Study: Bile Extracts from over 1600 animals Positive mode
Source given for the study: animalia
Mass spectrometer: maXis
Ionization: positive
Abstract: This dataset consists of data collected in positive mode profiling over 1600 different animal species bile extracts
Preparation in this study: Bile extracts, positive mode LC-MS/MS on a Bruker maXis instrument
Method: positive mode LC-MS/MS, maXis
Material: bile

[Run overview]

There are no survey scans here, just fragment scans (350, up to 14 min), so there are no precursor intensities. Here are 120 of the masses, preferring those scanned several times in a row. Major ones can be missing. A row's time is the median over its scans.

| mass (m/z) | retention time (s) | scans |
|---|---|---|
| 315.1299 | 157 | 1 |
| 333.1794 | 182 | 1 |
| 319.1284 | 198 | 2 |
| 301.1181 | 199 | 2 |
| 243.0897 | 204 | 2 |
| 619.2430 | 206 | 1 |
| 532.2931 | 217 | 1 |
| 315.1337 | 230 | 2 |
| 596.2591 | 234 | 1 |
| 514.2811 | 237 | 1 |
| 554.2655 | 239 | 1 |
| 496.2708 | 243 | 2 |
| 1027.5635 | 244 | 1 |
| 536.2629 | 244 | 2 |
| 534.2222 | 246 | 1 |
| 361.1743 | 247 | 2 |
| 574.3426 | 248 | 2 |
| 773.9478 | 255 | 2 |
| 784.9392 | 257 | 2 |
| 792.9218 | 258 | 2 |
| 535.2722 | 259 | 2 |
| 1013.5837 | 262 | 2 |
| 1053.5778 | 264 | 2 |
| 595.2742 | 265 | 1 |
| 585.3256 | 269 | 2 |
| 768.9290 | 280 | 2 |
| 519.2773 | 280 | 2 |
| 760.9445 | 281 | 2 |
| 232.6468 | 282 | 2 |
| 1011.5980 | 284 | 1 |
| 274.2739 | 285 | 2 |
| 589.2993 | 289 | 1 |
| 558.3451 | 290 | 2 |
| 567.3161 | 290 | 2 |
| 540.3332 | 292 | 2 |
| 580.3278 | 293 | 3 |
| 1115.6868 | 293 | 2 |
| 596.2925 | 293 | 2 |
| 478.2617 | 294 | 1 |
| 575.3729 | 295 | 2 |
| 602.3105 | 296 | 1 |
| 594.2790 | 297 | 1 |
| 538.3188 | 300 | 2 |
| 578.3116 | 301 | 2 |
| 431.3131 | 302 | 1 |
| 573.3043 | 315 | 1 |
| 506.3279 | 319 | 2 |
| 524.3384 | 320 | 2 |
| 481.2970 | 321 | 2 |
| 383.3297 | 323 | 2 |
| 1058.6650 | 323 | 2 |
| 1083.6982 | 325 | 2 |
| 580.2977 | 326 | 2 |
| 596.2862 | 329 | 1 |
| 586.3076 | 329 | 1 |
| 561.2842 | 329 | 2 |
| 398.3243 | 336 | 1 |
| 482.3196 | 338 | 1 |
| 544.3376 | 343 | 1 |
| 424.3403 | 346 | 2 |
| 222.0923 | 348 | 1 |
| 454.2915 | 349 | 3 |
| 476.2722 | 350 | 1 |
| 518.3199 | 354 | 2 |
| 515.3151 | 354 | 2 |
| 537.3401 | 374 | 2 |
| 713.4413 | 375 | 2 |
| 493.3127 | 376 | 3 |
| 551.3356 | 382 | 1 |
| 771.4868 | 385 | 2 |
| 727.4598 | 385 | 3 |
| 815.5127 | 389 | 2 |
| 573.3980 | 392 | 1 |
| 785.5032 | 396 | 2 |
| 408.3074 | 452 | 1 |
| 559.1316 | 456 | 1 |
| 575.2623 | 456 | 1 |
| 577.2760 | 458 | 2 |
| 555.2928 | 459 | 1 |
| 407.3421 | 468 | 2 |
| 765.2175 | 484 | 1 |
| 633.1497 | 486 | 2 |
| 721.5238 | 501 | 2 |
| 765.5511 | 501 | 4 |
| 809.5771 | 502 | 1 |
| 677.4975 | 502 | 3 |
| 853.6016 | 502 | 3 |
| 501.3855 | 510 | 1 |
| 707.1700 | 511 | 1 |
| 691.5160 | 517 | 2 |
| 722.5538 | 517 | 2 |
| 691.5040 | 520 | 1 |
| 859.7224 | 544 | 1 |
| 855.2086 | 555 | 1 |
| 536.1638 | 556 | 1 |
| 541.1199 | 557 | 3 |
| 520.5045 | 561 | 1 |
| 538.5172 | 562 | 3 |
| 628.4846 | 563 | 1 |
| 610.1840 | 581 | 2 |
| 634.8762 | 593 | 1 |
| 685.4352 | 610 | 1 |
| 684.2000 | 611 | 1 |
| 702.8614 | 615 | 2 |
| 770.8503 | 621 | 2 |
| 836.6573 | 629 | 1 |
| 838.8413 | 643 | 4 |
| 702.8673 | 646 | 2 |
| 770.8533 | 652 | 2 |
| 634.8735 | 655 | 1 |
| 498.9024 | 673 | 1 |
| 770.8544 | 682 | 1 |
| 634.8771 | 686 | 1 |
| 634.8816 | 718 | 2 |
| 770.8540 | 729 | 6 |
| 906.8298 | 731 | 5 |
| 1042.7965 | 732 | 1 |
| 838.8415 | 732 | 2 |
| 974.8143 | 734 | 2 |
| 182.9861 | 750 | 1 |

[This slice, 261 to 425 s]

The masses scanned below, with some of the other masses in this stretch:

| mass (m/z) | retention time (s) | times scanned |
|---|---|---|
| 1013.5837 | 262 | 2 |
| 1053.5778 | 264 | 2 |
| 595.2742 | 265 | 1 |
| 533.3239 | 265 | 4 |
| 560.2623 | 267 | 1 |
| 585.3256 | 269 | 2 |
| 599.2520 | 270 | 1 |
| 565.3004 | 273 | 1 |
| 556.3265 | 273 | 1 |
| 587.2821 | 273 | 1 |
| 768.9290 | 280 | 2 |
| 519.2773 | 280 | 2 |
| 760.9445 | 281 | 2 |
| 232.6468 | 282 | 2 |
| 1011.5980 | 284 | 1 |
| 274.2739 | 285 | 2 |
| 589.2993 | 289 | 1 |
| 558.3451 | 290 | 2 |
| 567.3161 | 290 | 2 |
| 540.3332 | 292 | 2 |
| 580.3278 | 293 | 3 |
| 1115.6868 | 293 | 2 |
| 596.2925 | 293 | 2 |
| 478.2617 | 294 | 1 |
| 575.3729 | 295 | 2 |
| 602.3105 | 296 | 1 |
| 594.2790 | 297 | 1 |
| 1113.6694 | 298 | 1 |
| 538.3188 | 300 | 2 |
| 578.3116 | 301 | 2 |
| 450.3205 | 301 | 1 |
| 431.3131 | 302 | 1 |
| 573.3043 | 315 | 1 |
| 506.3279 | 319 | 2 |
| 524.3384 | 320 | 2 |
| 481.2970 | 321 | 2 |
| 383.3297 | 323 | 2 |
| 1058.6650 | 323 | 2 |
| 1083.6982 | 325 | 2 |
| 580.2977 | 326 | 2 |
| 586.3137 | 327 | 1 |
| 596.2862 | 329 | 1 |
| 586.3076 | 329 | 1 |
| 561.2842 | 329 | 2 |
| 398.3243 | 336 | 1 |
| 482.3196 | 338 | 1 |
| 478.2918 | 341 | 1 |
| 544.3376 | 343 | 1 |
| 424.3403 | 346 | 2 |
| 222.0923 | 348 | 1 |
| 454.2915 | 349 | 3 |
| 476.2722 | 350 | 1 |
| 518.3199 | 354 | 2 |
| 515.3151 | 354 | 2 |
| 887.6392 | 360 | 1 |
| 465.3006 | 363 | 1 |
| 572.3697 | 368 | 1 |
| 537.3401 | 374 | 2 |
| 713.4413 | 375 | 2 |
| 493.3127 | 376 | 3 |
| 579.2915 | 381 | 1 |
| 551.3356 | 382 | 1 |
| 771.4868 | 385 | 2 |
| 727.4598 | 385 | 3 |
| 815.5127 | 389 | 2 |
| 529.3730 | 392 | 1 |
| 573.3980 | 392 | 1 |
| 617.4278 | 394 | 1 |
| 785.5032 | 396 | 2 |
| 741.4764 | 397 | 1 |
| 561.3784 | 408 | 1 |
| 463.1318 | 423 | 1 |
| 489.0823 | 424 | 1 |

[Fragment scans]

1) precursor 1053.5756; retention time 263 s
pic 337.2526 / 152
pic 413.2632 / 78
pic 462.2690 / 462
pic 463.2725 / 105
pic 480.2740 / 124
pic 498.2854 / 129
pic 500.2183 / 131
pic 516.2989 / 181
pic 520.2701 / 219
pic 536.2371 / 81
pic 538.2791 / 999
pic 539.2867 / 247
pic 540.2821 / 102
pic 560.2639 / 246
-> Ion formula C52H90N2NaO14S2+; adduct and structure open. Some main peaks are unassigned, so the spectrum may be mixed.

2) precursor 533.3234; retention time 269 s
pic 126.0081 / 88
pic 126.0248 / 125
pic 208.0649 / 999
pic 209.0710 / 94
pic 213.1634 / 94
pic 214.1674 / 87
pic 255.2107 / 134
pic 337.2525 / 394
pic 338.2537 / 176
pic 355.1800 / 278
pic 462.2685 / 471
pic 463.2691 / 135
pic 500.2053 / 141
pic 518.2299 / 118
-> Tentatively CC(CCC(=O)NCCS(=O)(=O)O)C1C(O)CC2C3C(O)CC4CC(O)CCC4(C)C3CCC21C (C26H45NO7S, [M+NH4]+). Likely class: Steroids and steroid derivatives.
Annotated peaks: 462.2685 = C26H40NO4S+; 355.1800 = C15H31O7S+; 255.2107 = C19H27+; 213.1634 = C16H21+; 208.0649 = C7H14NO4S+; 126.0248 = C5H6N2S+•
Structure candidates for C26H45NO7S [M+NH4]+, most likely first: CC(CCC(=O)NCCS(=O)(=O)O)C1C(O)CC2C3C(O)CC4CC(O)CCC4(C)C3CCC21C 0.55; CC(CCC(=O)NCCS(=O)(=O)O)C1CCC2(O)C3C(O)CC4CC(O)CCC4(C)C3CCC12C 0.07; not listed 0.38

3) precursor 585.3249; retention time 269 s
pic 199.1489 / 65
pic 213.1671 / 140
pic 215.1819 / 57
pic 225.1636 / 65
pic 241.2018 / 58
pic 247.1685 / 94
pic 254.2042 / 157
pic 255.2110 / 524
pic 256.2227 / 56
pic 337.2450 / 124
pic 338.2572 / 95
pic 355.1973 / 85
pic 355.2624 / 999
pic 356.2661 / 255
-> [M+H]+ of C30H48O11; probably Cholic acid glucuronide, CC(CCC(=O)O)C1CCC2C3C(O)CC4CC(OC5OC(C(=O)O)C(O)C(O)C5O)CCC4(C)C3CC(O)C12C or a near isomer. Likely class: Steroids and steroid derivatives.
Annotated peaks: 355.2624 = C24H35O2+; 355.1973 = C15H31O9+; 255.2110 = C19H27+; 254.2042 = C19H26+•; 247.1685 = C16H23O2+; 225.1636 = C17H21+; 199.1489 = C15H19+

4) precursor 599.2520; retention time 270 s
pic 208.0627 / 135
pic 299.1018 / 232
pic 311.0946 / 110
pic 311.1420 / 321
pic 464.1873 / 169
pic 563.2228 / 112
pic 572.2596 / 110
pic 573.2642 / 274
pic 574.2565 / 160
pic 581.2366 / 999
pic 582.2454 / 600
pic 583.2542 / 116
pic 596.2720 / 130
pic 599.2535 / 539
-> Ion formula probably C33H35N4O7+. This scan alone may not settle the call.
Annotated peaks: 599.2535 = precursor; 582.2454 = C33H34N4O6+•; 581.2366 = C33H33N4O6+; 464.1873 = C30H26NO4+; 299.1018 = C16H15N2O4+; 208.0627 = C13H8N2O+•

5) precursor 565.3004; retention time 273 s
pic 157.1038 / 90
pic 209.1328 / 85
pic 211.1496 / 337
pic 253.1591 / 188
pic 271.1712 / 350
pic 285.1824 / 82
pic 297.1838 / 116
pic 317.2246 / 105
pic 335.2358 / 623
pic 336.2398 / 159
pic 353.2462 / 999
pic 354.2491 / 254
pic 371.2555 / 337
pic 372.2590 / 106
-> Ion formula probably C30H45O10+. Likely class: Steroids and steroid derivatives.
Annotated peaks: 353.2462 = C24H33O2+; 335.2358 = C24H31O+; 297.1838 = C20H25O2+; 271.1712 = C18H23O2+; 253.1591 = C18H21O+; 211.1496 = C16H19+; 209.1328 = C16H17+

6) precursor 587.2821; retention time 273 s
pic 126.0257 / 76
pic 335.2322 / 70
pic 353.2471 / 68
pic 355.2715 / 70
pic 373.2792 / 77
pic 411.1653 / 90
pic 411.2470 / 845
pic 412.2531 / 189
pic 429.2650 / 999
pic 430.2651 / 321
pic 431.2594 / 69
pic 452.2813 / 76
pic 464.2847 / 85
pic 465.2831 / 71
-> Ion formula probably C30H44NaO10+. Another ion of the same compound would help confirm this.

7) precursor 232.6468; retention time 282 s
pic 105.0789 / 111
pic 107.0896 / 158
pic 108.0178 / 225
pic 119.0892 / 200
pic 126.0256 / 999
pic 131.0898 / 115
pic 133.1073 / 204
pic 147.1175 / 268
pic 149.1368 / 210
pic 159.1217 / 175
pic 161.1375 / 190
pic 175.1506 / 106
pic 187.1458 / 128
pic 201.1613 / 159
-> No confident formula. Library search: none.

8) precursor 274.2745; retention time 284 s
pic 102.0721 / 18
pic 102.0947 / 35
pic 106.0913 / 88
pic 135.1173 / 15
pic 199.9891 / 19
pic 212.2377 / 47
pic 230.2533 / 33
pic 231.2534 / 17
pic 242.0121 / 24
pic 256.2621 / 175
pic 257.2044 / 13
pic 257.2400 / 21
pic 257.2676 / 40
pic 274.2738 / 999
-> Ion formula C16H36NO2+; adduct and structure open. This scan alone may not settle the call.

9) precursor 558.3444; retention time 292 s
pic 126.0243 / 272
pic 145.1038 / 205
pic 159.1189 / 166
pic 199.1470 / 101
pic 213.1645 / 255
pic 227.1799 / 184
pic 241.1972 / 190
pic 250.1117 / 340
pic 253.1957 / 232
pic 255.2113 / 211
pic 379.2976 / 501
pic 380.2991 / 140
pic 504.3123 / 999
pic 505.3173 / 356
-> Tentatively CC(CCCC(C)C1CCC2C3C(O)CC4CC(O)CCC4(C)C3CC(O)C12C)C(=O)NCCS(=O)(=O)O or a related isomer (C29H51NO7S, [M+H]+). Likely class: Steroids and steroid derivatives.
Annotated peaks: 379.2976 = C27H39O+; 255.2113 = C19H27+; 253.1957 = C19H25+; 250.1117 = C10H20NO4S+; 227.1799 = C17H23+; 213.1645 = C16H21+; 199.1470 = C15H19+; 145.1038 = C8H17S+
Structure candidates for C29H51NO7S [M+H]+, most likely first: CC(CCCC(C)C1CCC2C3C(O)CC4CC(O)CCC4(C)C3CC(O)C12C)C(=O)NCCS(=O)(=O)O 0.27; CC(CCCC(C)C1C(O)CC2C3C(O)CC4CC(O)CCC4(C)C3CCC21C)C(=O)NCCS(=O)(=O)O (in silico) 0.06; CC(CCCC(C)C1CCC2C3C(O)CC4CC(O)CC(O)C4(C)C3CCC12C)C(=O)NCCS(=O)(=O)O 0.05; not listed 0.62

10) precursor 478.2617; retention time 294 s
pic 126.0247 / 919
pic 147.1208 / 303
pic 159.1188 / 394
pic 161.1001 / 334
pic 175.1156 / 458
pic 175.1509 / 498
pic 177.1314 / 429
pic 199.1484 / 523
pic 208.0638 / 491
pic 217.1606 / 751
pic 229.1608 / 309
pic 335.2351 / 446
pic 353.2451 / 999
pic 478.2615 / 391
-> Likely formula C26H39NO5S ([M+H]+, ion C26H40NO5S+).
Annotated peaks: 478.2615 = precursor; 335.2351 = C24H31O+; 208.0638 = C7H14NO4S+; 199.1484 = C15H19+; 177.1314 = C9H21OS+; 175.1509 = C10H23S+; 175.1156 = C9H19OS+; 161.1001 = C8H17OS+; 147.1208 = C8H19S+
Structure candidates, most likely first: CC(CCC(=O)NCCS(=O)(=O)O)C1CCC2C3C=CC4=CC(=O)CCC4(C)C3CCC12C as [M+H]+ (in silico) 0.17; CC(CCC(=O)NCCS(=O)(=O)O)C1CCC2C3C(O)CC4=CC(=O)CCC4(C)C3CCC12C as [M+H-H2O]+ 0.06; not listed 0.77

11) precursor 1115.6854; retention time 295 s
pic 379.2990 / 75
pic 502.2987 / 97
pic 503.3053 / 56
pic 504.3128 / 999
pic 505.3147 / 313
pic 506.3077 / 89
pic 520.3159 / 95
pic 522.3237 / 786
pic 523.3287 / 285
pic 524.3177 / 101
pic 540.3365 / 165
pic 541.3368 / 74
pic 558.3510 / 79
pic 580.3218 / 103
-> Elutes with scan 9, and the two masses fit one molecule, C29H51NO7S, as [M+H]+ there and [2M+H]+ here. The ion is then C58H103N2O14S2+.

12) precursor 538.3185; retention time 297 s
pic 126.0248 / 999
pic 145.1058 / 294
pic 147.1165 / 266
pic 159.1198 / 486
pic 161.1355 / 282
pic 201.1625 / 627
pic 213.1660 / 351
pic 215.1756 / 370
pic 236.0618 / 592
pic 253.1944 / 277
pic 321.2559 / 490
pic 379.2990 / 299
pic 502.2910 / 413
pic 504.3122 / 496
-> Ion formula C29H48NO6S+; adduct and structure open. Likely class: Steroids and steroid derivatives.
Annotated peaks: 379.2990 = C27H39O+; 321.2559 = C24H33+; 253.1944 = C19H25+; 213.1660 = C13H25S+; 201.1625 = C15H21+; 161.1355 = C9H21S+; 159.1198 = C9H19S+; 147.1165 = C11H15+; 145.1058 = C8H17S+

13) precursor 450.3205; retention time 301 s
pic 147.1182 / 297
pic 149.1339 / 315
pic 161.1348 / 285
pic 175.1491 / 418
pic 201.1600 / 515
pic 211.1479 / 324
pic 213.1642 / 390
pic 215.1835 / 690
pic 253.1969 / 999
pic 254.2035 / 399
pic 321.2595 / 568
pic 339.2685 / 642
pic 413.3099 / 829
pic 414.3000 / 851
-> Ion formula C26H44NO5+; adduct and structure open. Likely class: Steroids and steroid derivatives.
Annotated peaks: 414.3000 = C26H40NO3+; 339.2685 = C24H35O+; 321.2595 = C24H33+; 254.2035 = C19H26+•; 213.1642 = C16H21+; 211.1479 = C16H19+; 175.1491 = C13H19+; 149.1339 = C11H17+; 147.1182 = C11H15+

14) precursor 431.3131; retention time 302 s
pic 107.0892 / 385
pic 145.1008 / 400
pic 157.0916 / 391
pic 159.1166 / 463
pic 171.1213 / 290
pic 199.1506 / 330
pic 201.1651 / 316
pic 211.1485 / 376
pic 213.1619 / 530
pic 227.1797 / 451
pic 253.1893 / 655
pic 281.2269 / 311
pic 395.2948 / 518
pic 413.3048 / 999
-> [M+H-2H2O]+ of C27H46O6; probably CC(CCCC(CO)C(=O)O)C1CCC2C3C(O)CC4CC(O)CCC4(C)C3CC(O)C12C or a near isomer.
Annotated peaks: 413.3048 = C27H41O3+; 395.2948 = C27H39O2+; 281.2269 = C21H29+; 227.1797 = C17H23+; 211.1485 = C16H19+; 201.1651 = C15H21+; 159.1166 = C12H15+; 145.1008 = C11H13+

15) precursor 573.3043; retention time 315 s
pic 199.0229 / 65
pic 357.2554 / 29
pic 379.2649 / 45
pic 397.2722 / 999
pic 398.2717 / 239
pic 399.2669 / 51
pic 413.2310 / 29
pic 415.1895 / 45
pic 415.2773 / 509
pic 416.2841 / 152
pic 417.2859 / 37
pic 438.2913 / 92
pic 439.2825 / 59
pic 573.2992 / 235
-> Ion formula probably C30H46NaO9+.
Annotated peaks: 573.2992 = precursor; 397.2722 = C24H38NaO3+; 379.2649 = C26H35O2+

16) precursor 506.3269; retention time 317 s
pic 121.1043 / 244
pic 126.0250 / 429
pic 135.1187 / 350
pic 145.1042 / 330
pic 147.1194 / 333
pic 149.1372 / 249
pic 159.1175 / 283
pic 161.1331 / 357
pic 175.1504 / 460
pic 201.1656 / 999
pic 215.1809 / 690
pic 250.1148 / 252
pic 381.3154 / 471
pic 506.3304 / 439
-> Likely formula C29H51NO6S ([M+H-2H2O]+, ion C29H48NO4S+). Likely class: Steroids and steroid derivatives.
Annotated peaks: 506.3304 = precursor; 381.3154 = C27H41O+; 215.1809 = C16H23+; 175.1504 = C10H23S+; 161.1331 = C12H17+; 159.1175 = C12H15+; 147.1194 = C8H19S+; 145.1042 = C8H17S+
Structure candidates for C29H51NO6S [M+H-2H2O]+, most likely first: 3alpha,7alpha-dihydroxy-5beta-cholestan-26-oyl taurine, CC(CCCC(C)C1CCC2C3C(O)CC4CC(O)CCC4(C)C3CCC12C)C(=O)NCCS(=O)(=O)O 0.48; not listed 0.52

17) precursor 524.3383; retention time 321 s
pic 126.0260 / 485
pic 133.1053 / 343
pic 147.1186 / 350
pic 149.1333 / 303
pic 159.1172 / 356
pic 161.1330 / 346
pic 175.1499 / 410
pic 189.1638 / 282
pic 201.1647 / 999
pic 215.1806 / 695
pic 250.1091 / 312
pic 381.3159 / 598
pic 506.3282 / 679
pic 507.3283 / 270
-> Comes out with scan 16, and together they fit one molecule, C29H51NO6S, as [M+H-2H2O]+ there and [M+H-H2O]+ here. Tentatively 3alpha,7alpha-dihydroxy-5beta-cholestan-26-oyl taurine, CC(CCCC(C)C1CCC2C3C(O)CC4CC(O)CCC4(C)C3CCC12C)C(=O)NCCS(=O)(=O)O or a related isomer (C29H51NO6S, [M+H-H2O]+).
Annotated peaks: 506.3282 = C29H48NO4S+; 381.3159 = C27H41O+; 215.1806 = C16H23+; 201.1647 = C15H21+; 189.1638 = C14H21+; 161.1330 = C12H17+; 159.1172 = C12H15+; 149.1333 = C11H17+; 133.1053 = C7H17S+
Structure candidates for C29H51NO6S [M+H-H2O]+, most likely first: 3alpha,7alpha-dihydroxy-5beta-cholestan-26-oyl taurine, CC(CCCC(C)C1CCC2C3C(O)CC4CC(O)CCC4(C)C3CCC12C)C(=O)NCCS(=O)(=O)O 0.41; not listed 0.59

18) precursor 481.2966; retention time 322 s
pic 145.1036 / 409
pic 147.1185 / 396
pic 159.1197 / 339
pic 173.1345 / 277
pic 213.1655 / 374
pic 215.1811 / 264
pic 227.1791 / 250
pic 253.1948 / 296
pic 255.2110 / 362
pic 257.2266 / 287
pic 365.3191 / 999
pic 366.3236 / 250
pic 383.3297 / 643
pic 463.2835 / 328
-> Likely formula C27H48O7S ([M+H-2H2O]+, ion C27H45O5S+). Likely class: Steroids and steroid derivatives.
Annotated peaks: 383.3297 = C27H43O+; 257.2266 = C19H29+; 255.2110 = C19H27+; 253.1948 = C19H25+; 227.1791 = C17H23+; 215.1811 = C16H23+; 213.1655 = C16H21+; 159.1197 = C9H19S+; 145.1036 = C8H17S+
Structure candidates for C27H48O7S [M+H-2H2O]+, most likely first: CC(CCCC(C)C1CCC2C3C(O)CC4CC(O)CCC4(C)C3CC(O)C12C)COS(=O)(=O)O (in silico) 0.10; not listed 0.90

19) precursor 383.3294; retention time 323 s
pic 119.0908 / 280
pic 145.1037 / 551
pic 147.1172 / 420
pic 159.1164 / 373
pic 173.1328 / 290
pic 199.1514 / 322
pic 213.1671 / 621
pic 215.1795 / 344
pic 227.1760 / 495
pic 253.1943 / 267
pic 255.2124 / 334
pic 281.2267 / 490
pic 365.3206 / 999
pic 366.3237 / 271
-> Likely formula C27H46O3 ([M+H-2H2O]+, ion C27H43O+). Likely class: Steroids and steroid derivatives.
Annotated peaks: 365.3206 = C27H41+; 281.2267 = C21H29+; 255.2124 = C19H27+; 253.1943 = C19H25+; 215.1795 = C16H23+; 173.1328 = C13H17+; 159.1164 = C12H15+; 147.1172 = C11H15+
Structure candidates for C27H46O3 [M+H-2H2O]+, most likely first: CC(C)=CCCC(C)C1CCC2C3C(O)CC4CC(O)CCC4(C)C3CC(O)C12C 0.11; not listed 0.89

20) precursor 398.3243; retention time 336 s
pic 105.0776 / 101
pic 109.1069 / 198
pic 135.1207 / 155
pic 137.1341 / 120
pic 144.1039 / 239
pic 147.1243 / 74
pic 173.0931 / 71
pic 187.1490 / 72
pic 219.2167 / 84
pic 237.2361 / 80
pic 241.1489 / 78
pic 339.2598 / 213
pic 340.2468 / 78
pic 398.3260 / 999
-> Ion formula probably C23H44NO4+.

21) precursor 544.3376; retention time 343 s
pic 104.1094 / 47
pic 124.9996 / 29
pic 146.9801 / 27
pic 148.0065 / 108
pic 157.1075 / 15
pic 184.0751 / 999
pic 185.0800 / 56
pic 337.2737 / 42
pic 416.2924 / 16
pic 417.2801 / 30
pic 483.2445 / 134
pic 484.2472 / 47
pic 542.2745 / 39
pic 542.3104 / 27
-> Probably LPC 20:4, C28H50NO7P, as [M+H]+.
Annotated peaks: 337.2737 = C21H37O3+; 184.0751 = C12H10NO+

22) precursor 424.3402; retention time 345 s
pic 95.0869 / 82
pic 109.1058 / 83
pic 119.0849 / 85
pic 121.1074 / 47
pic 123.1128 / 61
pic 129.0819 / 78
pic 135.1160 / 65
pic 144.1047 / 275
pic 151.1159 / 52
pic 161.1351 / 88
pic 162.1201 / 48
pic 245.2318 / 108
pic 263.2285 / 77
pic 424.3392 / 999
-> Ion formula probably C25H46NO4+.

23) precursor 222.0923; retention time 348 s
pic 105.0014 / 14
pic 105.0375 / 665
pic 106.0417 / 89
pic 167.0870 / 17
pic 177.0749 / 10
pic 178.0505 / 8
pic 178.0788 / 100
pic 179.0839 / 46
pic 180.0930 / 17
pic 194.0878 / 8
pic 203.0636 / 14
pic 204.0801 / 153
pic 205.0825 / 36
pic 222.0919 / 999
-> Likely formula C15H11NO ([M+H]+, ion C15H12NO+).

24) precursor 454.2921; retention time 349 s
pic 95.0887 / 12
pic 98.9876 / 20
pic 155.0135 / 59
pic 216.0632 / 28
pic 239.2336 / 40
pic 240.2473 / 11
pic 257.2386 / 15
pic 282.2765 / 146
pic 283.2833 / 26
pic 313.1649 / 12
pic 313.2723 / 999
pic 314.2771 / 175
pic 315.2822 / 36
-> [M+H]+ of LPE 16:0, C21H44NO7P (rule-based lipid annotation).
Annotated peaks: 313.2723 = C19H37O3+

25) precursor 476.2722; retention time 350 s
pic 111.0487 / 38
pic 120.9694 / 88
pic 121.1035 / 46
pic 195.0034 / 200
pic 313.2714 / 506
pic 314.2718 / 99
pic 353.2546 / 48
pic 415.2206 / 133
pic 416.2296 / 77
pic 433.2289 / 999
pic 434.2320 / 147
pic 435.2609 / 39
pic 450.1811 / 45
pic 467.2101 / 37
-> Appears at about the same time as scan 24, and together they fit one molecule, C21H44NO7P, as [M+H]+ there and [M+Na]+ here. A weak lead: LPE 16:0, C21H44NO7P, [M+Na]+.

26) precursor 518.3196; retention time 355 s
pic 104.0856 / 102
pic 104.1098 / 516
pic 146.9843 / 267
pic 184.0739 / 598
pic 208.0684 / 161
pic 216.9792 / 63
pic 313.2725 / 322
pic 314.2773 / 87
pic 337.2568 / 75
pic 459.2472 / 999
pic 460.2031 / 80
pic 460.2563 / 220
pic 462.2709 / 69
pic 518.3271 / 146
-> Probably LPC 16:0, C24H50NO7P, as [M+Na]+.
Annotated peaks: 518.3271 = precursor; 459.2472 = C21H41NaO7P+; 313.2725 = C19H37O3+; 146.9843 = C4H4O4P+

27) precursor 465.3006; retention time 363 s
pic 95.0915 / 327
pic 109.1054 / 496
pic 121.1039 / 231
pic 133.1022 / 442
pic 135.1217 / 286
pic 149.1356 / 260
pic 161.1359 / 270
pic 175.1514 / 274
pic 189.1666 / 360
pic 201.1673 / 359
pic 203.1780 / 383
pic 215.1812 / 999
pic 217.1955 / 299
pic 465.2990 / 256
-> Likely formula C27H48O6S ([M+H-2H2O]+, ion C27H45O4S+).

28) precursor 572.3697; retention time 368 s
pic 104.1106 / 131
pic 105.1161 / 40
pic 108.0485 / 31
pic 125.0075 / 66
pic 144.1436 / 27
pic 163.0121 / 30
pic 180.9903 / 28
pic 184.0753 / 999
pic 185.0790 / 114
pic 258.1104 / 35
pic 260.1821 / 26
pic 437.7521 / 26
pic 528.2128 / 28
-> A weak lead: LPC 22:4, C30H54NO7P, [M+H]+.
Annotated peaks: 184.0753 = C12H10NO+

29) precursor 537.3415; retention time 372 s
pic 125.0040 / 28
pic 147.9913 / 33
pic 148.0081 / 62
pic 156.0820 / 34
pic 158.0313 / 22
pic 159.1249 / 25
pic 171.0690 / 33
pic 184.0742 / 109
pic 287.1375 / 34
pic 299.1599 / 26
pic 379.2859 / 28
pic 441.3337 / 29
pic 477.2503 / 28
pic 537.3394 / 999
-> Low-mass fragments fit 156.0820 C11H10N+. No confident formula. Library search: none.

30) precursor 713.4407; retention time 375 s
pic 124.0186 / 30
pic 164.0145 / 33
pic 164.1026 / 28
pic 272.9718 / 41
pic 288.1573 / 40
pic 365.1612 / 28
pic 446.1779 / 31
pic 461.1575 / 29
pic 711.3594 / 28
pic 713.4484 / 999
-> Ion formula probably C36H66NaO12+. Another ion of the same compound would help confirm this.

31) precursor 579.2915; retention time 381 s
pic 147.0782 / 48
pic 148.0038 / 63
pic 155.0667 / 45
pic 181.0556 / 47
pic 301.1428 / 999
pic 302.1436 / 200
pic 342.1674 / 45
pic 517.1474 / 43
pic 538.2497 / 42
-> Ion formula probably C32H44NaO8+.
Annotated peaks: 147.0782 = C8H12NaO+

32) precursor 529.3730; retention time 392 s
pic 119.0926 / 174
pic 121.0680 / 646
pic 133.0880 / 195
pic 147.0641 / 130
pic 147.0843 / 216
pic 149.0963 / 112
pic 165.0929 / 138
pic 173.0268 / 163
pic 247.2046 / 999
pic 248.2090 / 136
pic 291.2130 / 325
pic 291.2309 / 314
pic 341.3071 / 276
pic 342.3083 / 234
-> No confident formula. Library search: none.

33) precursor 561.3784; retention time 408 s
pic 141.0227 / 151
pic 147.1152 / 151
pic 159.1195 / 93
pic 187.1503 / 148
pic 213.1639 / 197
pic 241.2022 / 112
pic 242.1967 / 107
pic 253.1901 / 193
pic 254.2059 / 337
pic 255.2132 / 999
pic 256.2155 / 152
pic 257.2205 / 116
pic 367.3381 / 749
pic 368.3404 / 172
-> Ion formula probably C33H53O7+. This scan alone may not settle the call.

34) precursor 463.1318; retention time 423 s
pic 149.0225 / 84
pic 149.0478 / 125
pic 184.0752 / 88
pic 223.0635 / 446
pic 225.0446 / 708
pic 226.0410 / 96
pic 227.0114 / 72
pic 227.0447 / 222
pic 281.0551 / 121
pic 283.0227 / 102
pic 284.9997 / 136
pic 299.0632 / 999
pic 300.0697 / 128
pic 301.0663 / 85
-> Reads as siloxane background ion.

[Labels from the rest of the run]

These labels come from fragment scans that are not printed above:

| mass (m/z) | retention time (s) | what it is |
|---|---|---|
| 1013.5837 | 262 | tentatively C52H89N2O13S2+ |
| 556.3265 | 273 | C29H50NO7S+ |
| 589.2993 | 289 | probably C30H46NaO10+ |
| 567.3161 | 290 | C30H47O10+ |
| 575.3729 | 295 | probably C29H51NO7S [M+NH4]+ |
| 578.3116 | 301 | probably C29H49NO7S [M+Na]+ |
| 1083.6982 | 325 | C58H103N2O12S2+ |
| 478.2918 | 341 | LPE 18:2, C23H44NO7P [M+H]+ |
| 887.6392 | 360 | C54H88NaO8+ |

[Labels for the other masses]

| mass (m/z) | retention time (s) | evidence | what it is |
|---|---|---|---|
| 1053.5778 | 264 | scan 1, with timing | probably [2M+Na]+ of the molecule that gives 533.3239 (C26H45NO7S) |
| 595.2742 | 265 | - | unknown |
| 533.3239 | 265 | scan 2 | tentatively CC(CCC(=O)NCCS(=O)(=O)O)C1C(O)CC2C3C(O)CC4CC(O)CCC4(C)C3CCC21C, C26H45NO7S [M+NH4]+ |
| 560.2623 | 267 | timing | probably [M+2Na-H]+ of the molecule that gives 533.3239 (C26H45NO7S) |
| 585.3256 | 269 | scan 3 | likely Cholic acid glucuronide or an isomer, C30H48O11 [M+H]+ |
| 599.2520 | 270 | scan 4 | tentatively C33H35N4O7+ |
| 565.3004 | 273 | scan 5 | tentatively C30H45O10+ |
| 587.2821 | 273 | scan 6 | tentatively C30H44NaO10+ |
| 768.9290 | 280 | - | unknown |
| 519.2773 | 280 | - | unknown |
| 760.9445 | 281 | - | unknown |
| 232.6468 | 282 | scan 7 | unknown |
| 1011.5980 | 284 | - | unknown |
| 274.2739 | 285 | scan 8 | probably C16H36NO2+ |
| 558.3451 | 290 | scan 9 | tentatively CC(CCCC(C)C1CCC2C3C(O)CC4CC(O)CCC4(C)C3CC(O)C12C)C(=O)NCCS(=O)(=O)O or an isomer, C29H51NO7S [M+H]+ |
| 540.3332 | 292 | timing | probably [M+H-H2O]+ of the molecule that gives 558.3451 (C29H51NO7S) |
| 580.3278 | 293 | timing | probably [M+Na]+ of the molecule that gives 558.3451 (C29H51NO7S) |
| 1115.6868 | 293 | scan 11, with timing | probably [2M+H]+ of the molecule that gives 558.3451 (C29H51NO7S) |
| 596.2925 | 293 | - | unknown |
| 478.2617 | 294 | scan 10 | probably C26H39NO5S [M+H]+ |
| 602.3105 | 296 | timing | probably [M+2Na-H]+ of the molecule that gives 575.3729 (C29H51NO7S) |
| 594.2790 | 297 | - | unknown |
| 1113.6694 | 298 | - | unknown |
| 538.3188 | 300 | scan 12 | C29H48NO6S+ |
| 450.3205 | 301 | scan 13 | C26H44NO5+ |
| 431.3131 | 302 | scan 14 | likely CC(CCCC(CO)C(=O)O)C1CCC2C3C(O)CC4CC(O)CCC4(C)C3CC(O)C12C or an isomer, C27H46O6 [M+H-2H2O]+ |
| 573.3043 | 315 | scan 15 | tentatively C30H46NaO9+ |
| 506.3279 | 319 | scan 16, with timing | probably [M+H-2H2O]+ of the molecule that gives 524.3384 (C29H51NO6S) |
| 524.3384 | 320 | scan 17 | tentatively 3alpha,7alpha-dihydroxy-5beta-cholestan-26-oyl taurine or an isomer, C29H51NO6S [M+H-H2O]+ |
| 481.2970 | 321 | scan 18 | probably C27H48O7S [M+H-2H2O]+ |
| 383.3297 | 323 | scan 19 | probably C27H46O3 [M+H-2H2O]+ |
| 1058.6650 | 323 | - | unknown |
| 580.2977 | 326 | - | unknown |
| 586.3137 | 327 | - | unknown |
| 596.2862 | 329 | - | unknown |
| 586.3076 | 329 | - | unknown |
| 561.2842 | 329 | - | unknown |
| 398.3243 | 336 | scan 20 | tentatively C23H44NO4+ |
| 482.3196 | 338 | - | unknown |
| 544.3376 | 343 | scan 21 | likely LPC 20:4, C28H50NO7P [M+H]+ |
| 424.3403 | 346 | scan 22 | tentatively C25H46NO4+ |
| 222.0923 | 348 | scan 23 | probably C15H11NO [M+H]+ |
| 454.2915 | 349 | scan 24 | LPE 16:0, C21H44NO7P [M+H]+ |
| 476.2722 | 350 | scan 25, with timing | probably [M+Na]+ of the molecule that gives 454.2915 (LPE 16:0) |
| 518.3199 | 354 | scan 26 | likely LPC 16:0, C24H50NO7P [M+Na]+ |
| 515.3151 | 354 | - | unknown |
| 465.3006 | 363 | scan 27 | probably C27H48O6S [M+H-2H2O]+ |
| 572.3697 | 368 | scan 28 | tentatively LPC 22:4, C30H54NO7P [M+H]+ |
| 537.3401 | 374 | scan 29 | unknown |
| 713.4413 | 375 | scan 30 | tentatively C36H66NaO12+ |
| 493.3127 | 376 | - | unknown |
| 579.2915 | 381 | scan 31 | tentatively C32H44NaO8+ |
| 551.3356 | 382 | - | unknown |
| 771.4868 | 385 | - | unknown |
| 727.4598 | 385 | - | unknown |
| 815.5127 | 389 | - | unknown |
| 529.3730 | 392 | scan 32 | unknown |
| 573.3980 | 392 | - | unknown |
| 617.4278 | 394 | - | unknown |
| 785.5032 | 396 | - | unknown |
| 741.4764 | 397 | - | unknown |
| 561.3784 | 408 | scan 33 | tentatively C33H53O7+ |
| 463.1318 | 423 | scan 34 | probably a siloxane background ion |
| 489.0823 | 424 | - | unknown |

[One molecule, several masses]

- At 265 s, 3 masses probably come from one molecule, tentatively CC(CCC(=O)NCCS(=O)(=O)O)C1C(O)CC2C3C(O)CC4CC(O)CCC4(C)C3CCC21C (C26H45NO7S): 533.3239 [M+NH4]+, 560.2623 [M+2Na-H]+ and 1053.5778 [2M+Na]+.
- At 290 s, 4 masses probably come from one molecule, tentatively CC(CCCC(C)C1CCC2C3C(O)CC4CC(O)CCC4(C)C3CC(O)C12C)C(=O)NCCS(=O)(=O)O or an isomer (C29H51NO7S): 558.3451 [M+H]+, 580.3278 [M+Na]+, 540.3332 [M+H-H2O]+ and 1115.6868 [2M+H]+.
- At 295 s, 2 masses probably come from one molecule, C29H51NO7S: 575.3729 [M+NH4]+ and 602.3105 [M+2Na-H]+.
- At 320 s, 2 masses probably come from one molecule, tentatively 3alpha,7alpha-dihydroxy-5beta-cholestan-26-oyl taurine or an isomer (C29H51NO6S): 524.3384 [M+H-H2O]+ and 506.3279 [M+H-2H2O]+.
- At 349 s, 2 masses probably come from one molecule, LPE 16:0 (C21H44NO7P): 454.2915 [M+H]+ and 476.2722 [M+Na]+.